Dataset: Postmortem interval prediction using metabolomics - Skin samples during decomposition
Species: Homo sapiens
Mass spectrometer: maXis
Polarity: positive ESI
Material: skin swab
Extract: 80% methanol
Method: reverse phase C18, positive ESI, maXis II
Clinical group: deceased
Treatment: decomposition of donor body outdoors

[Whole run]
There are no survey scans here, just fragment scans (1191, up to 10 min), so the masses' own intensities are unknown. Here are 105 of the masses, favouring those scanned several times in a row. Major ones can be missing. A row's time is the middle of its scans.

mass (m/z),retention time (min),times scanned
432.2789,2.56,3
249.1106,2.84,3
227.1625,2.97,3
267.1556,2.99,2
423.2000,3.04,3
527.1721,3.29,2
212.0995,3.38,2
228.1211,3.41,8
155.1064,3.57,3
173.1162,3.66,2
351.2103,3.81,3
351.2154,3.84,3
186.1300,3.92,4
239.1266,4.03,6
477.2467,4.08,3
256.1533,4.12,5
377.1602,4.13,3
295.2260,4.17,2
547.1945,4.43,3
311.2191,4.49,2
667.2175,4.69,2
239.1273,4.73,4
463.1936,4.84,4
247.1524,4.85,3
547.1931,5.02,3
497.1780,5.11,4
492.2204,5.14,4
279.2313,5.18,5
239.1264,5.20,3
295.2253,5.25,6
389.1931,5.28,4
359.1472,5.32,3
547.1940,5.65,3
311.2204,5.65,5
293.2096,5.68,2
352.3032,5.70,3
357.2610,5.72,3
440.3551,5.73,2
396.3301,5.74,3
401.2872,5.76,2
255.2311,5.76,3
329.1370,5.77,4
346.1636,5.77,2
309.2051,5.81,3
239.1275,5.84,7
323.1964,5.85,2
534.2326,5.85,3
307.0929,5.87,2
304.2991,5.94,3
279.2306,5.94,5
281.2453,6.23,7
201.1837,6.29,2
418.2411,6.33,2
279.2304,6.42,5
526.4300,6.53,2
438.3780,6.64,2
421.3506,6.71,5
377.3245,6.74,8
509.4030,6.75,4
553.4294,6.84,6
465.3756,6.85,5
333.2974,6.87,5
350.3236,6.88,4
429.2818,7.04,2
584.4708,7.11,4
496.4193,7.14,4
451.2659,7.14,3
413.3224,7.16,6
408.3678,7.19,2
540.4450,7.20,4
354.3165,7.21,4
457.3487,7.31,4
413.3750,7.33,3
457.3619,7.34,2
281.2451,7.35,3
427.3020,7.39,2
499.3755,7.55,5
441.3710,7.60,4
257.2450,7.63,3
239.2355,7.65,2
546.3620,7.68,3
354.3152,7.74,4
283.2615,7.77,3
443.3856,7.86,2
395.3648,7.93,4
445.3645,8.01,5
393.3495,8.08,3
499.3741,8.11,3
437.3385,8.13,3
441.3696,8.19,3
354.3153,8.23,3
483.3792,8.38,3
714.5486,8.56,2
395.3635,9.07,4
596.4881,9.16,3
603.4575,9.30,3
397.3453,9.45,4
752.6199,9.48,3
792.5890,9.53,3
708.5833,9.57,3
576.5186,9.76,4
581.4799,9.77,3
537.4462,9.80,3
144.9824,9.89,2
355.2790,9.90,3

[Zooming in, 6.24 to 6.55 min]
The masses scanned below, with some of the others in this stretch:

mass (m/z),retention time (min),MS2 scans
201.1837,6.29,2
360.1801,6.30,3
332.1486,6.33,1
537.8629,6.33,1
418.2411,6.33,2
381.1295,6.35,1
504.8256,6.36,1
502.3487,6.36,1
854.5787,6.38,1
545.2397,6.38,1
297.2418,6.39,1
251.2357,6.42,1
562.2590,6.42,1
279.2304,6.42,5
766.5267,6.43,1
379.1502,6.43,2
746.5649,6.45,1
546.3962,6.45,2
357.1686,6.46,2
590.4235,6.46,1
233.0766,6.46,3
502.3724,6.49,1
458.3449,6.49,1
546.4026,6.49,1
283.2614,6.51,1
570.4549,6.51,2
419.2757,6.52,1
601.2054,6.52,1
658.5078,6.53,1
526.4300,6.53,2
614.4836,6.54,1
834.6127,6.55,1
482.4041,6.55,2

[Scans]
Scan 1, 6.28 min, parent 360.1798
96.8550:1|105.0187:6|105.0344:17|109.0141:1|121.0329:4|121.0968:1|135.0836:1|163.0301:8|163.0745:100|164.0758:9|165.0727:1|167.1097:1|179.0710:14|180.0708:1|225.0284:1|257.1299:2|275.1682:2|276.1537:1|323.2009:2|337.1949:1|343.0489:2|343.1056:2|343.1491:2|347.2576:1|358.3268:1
[M+NH4]+ of C20H22O5; best candidate, uncertain: Di(propylene glycol) dibenzoate, CC(COCC(C)OC(=O)c1ccccc1)OC(=O)c1ccccc1. (p = 0.60). Likely class: Benzene and substituted derivatives.
Possible structures for C20H22O5 [M+NH4]+ (probability): Di(propylene glycol) dibenzoate, CC(COCC(C)OC(=O)c1ccccc1)OC(=O)c1ccccc1, p=60% | 2-(2-benzoyloxypropoxy)propyl benzoate, CC(COC(=O)c1ccccc1)OCC(C)OC(=O)c1ccccc1, p=14% | 2-(1-benzoyloxypropan-2-yloxy)propyl benzoate, CC(COC(=O)c1ccccc1)OC(C)COC(=O)c1ccccc1, p=6% | 3-(3-benzoyloxypropoxy)propyl benzoate, O=C(OCCCOCCCOC(=O)c1ccccc1)c1ccccc1, p=4% | not listed, p=16%
Fragment ions: 105.0187 C3H5O4+ | 105.0344 C7H5O+ | 163.0745 C10H11O2+ | 179.0710 C10H11O3+

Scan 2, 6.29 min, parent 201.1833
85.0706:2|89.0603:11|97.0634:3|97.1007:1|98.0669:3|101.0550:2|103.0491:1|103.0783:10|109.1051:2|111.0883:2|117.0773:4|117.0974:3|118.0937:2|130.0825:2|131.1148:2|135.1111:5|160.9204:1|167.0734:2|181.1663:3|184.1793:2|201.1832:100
The ion is C12H25O2+. A better scan would help confirm this.

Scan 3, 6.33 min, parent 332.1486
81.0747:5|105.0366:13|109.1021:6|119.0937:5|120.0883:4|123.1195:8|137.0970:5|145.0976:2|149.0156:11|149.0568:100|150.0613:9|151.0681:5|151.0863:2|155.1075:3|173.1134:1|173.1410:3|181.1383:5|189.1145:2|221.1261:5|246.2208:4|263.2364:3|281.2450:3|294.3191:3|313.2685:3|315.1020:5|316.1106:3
Tentative composition C18H22NO5+. A better scan would help confirm this. Much of the strong signal is not assigned to this ion.

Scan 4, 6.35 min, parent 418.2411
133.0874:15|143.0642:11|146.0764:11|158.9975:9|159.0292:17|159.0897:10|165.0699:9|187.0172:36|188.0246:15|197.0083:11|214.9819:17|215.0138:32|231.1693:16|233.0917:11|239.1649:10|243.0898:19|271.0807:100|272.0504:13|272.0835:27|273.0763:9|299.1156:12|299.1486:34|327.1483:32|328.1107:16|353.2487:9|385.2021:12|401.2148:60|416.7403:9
The ion is C20H36NO8+. A better scan would help confirm this.

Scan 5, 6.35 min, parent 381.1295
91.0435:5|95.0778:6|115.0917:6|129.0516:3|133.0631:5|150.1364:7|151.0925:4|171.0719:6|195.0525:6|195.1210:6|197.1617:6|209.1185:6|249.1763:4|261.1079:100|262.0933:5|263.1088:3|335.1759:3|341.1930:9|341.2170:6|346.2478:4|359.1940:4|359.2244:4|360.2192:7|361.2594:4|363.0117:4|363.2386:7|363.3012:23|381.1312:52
Tentative composition C20H22NaO6+. (p = 0.57).
Fragment ions: 209.1185 C12H17O3+ | 261.1079 C13H18NaO4+ | 381.1312 C20H22NaO6+ (precursor)

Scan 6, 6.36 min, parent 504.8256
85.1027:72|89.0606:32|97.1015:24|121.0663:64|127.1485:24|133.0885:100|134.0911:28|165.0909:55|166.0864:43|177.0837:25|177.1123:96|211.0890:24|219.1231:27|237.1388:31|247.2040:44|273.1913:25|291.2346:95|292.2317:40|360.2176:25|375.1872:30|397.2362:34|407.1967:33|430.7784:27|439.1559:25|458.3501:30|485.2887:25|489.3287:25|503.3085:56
By mass alone: 127.1485 C9H19+, 97.1015 C7H13+, 89.0606 C4H9O2+, 85.1027 C6H13+. Formula: undetermined. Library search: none.

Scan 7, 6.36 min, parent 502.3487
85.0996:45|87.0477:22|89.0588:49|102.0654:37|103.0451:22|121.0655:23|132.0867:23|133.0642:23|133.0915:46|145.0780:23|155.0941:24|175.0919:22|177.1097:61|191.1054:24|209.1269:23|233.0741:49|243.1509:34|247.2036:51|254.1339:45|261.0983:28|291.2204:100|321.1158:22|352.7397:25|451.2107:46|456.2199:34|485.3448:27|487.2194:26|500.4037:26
By mass alone: 89.0588 C4H9O2+, 85.0996 C6H13+. Formula: undetermined. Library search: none.

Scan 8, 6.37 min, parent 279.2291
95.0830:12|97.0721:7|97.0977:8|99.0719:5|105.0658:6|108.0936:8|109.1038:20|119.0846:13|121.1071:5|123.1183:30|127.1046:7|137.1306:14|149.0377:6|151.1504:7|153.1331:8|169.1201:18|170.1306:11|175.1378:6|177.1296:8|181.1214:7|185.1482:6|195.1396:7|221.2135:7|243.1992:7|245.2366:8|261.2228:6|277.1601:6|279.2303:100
The ion is C18H31O2+. A better scan would help confirm this.

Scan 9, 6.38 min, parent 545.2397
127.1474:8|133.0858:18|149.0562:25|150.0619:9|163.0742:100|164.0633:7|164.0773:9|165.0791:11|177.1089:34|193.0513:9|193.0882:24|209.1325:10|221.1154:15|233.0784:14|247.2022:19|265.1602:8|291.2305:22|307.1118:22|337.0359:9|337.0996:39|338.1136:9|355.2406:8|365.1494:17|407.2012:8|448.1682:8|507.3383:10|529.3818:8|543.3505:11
Tentative composition C29H37O10+. Another ion of the same compound would help confirm this. (p = 0.69).
Fragment ions: 127.1474 C9H19+ | 133.0858 C6H13O3+ | 163.0742 C10H11O2+ | 193.0513 C10H9O4+ | 193.0882 C11H13O3+ | 209.1325 C16H17+ | 221.1154 C13H17O3+ | 233.0784 C13H13O4+ | 265.1602 C19H21O+ | 291.2305 C19H31O2+ | 355.2406 C27H31+

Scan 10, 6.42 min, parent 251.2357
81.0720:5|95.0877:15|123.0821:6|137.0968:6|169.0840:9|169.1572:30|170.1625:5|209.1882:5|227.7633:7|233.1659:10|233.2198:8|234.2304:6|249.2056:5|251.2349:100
Tentative composition C17H31O+. A better scan would help confirm this.

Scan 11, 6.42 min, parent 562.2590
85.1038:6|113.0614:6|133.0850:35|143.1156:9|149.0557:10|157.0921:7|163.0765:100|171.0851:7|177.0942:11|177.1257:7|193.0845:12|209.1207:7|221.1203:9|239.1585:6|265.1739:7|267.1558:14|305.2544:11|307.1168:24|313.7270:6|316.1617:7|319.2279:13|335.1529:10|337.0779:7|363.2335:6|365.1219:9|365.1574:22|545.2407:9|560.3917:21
Tentative composition C29H40NO10+. Another ion of the same compound would help confirm this. (p = 0.54).
Fragment ions: 113.0614 C6H9O2+ | 133.0850 C6H13O3+ | 163.0765 C10H11O2+ | 177.1257 C12H17O+ | 193.0845 C11H13O3+ | 307.1168 C16H19O6+ | 316.1617 C11H26NO9+ | 319.2279 C20H31O3+ | 363.2335 C25H31O2+ | 365.1219 C18H21O8+ | 365.1574 C19H25O7+ | 545.2407 C29H37O10+ loss of NH3

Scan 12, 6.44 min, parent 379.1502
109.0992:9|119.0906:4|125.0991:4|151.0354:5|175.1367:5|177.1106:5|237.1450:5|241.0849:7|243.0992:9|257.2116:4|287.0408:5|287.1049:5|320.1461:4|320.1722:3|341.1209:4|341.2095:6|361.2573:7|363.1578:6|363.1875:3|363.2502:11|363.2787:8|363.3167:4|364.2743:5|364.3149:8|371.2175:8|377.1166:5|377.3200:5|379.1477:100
The ion is C21H24NaO5+. Another ion of the same compound would help confirm this.

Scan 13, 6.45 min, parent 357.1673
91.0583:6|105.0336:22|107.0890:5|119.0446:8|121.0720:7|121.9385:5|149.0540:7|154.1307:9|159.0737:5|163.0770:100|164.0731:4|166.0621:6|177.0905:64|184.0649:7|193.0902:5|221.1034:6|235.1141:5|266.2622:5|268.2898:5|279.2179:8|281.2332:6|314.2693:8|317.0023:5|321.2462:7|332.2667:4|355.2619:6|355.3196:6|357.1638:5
Tentative composition C21H25O5+. (p = 0.66).
Possible structures for C21H26O6 [M+H-H2O]+ (probability): Hexahydrocurcumin, COc1cc(CCC(=O)CC(O)CCc2ccc(O)c(OC)c2)ccc1O, p=19% | not listed, p=81%
Fragment ions: 105.0336 C7H5O+ | 163.0770 C10H11O2+ | 177.0905 C11H13O2+ | 235.1141 C17H15O+

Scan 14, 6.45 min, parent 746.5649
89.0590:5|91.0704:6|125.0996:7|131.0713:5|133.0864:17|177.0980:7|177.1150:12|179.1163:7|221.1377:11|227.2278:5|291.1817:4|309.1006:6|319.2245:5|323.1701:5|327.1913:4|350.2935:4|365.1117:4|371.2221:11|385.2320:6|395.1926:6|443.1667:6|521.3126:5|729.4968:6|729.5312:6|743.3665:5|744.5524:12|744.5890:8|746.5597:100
Tentative composition C37H80NO13+. A better scan would help confirm this. (p = 0.67).
Fragment ions: 89.0590 C4H9O2+ | 131.0713 C6H11O3+ | 133.0864 C6H13O3+ | 221.1377 C10H21O5+ | 291.1817 C14H27O6+ | 319.2245 C20H31O3+ | 323.1701 C14H27O8+ | 350.2935 C18H40NO5+ | 371.2221 C23H31O4+ | 395.1926 C17H31O10+ | 729.5312 C37H77O13+ loss of NH3 | 746.5597 C37H80NO13+ (precursor)

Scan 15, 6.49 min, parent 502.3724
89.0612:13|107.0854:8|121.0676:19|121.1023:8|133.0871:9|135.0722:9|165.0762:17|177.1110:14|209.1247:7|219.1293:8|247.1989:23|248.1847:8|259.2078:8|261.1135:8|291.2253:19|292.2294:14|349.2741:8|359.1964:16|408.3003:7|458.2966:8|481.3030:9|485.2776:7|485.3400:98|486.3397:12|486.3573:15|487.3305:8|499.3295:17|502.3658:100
By mass alone: 121.1023 C9H13+, 89.0612 C4H9O2+. Formula: undetermined. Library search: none.

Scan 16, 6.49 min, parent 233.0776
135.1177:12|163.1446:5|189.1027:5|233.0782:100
The ion is C11H14NaO4+. Another ion of the same compound would help confirm this.

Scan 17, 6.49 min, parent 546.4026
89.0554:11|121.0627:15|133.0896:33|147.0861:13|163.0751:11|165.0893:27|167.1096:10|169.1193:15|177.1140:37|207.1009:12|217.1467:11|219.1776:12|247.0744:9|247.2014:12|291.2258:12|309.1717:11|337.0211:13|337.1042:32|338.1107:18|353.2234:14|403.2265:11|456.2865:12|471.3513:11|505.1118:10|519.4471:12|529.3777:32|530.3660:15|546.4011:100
Losses from the precursor: NH3 to 529.3777. Formula: undetermined. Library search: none.

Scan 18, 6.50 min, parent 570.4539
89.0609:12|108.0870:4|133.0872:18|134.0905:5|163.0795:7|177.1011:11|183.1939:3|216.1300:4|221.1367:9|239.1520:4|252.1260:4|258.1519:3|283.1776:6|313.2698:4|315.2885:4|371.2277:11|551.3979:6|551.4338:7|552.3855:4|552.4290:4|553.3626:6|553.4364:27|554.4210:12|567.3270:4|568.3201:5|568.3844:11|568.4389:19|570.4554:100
By mass alone: 89.0609 C4H9O2+. Formula: undetermined. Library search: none.

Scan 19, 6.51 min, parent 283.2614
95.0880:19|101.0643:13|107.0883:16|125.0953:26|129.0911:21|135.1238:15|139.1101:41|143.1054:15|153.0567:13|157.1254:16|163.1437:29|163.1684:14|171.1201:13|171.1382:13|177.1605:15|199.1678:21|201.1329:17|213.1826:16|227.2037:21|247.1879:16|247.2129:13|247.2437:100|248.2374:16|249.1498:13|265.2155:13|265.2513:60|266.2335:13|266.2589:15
The ion is C18H35O2+.

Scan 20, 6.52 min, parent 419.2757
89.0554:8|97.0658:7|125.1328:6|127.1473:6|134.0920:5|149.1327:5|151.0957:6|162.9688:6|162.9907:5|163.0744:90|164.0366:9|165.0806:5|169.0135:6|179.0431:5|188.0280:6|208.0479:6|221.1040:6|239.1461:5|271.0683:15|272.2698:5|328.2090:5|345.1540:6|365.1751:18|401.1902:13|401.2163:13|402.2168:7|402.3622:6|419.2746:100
By mass alone: 127.1473 C9H19+, 125.1328 C9H17+. Formula: undetermined. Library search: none.

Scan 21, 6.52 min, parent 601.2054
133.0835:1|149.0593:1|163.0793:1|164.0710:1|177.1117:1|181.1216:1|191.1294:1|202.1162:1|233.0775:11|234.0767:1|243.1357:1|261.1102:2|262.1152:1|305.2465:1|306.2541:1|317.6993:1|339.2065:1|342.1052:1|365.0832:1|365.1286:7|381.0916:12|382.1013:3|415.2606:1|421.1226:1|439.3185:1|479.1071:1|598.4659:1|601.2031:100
Tentative composition C32H34NaO10+. Another ion of the same compound would help confirm this. (p = 0.78).
Fragment ions: 149.0593 C9H9O2+ | 177.1117 C8H17O4+ | 191.1294 C9H19O4+ | 233.0775 C11H14NaO4+ | 365.1286 C29H17+ | 381.0916 C19H18NaO7+ | 601.2031 C32H34NaO10+ (precursor)

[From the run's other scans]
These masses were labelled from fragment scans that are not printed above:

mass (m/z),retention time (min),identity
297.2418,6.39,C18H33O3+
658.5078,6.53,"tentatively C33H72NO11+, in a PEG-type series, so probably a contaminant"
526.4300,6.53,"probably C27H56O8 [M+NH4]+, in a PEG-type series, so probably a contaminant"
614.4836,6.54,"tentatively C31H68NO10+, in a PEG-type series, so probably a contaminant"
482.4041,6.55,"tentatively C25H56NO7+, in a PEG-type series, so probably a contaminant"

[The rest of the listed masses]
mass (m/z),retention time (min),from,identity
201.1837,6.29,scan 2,probably C12H25O2+
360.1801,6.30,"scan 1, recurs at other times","tentatively Di(propylene glycol) dibenzoate, C20H22O5 [M+NH4]+, usually a lab contaminant (perhaps background, or a peak's tail)"
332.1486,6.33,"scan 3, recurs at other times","tentatively C18H22NO5+ (the spectrum may be mixed) (perhaps background, or a peak's tail)"
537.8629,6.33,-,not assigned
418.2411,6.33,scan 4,probably C20H36NO8+
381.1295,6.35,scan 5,tentatively C20H22NaO6+
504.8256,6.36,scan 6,not assigned
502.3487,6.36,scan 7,not assigned
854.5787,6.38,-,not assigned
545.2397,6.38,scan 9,tentatively C29H37O10+
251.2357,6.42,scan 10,tentatively C17H31O+
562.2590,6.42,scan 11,tentatively C29H40NO10+
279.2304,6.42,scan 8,probably C18H31O2+
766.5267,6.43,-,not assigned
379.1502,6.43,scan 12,probably C21H24NaO5+
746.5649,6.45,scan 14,tentatively C37H80NO13+
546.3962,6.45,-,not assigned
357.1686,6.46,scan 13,tentatively C21H25O5+
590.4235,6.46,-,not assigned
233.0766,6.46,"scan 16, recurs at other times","probably C11H14NaO4+ (perhaps background, or a peak's tail)"
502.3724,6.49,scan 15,not assigned
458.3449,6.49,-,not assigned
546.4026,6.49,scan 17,not assigned
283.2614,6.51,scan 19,probably C18H35O2+
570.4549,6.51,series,"probably an ethoxylated polymer, one of a series with steps of C2H4O"
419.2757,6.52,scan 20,not assigned
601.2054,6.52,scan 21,tentatively C32H34NaO10+
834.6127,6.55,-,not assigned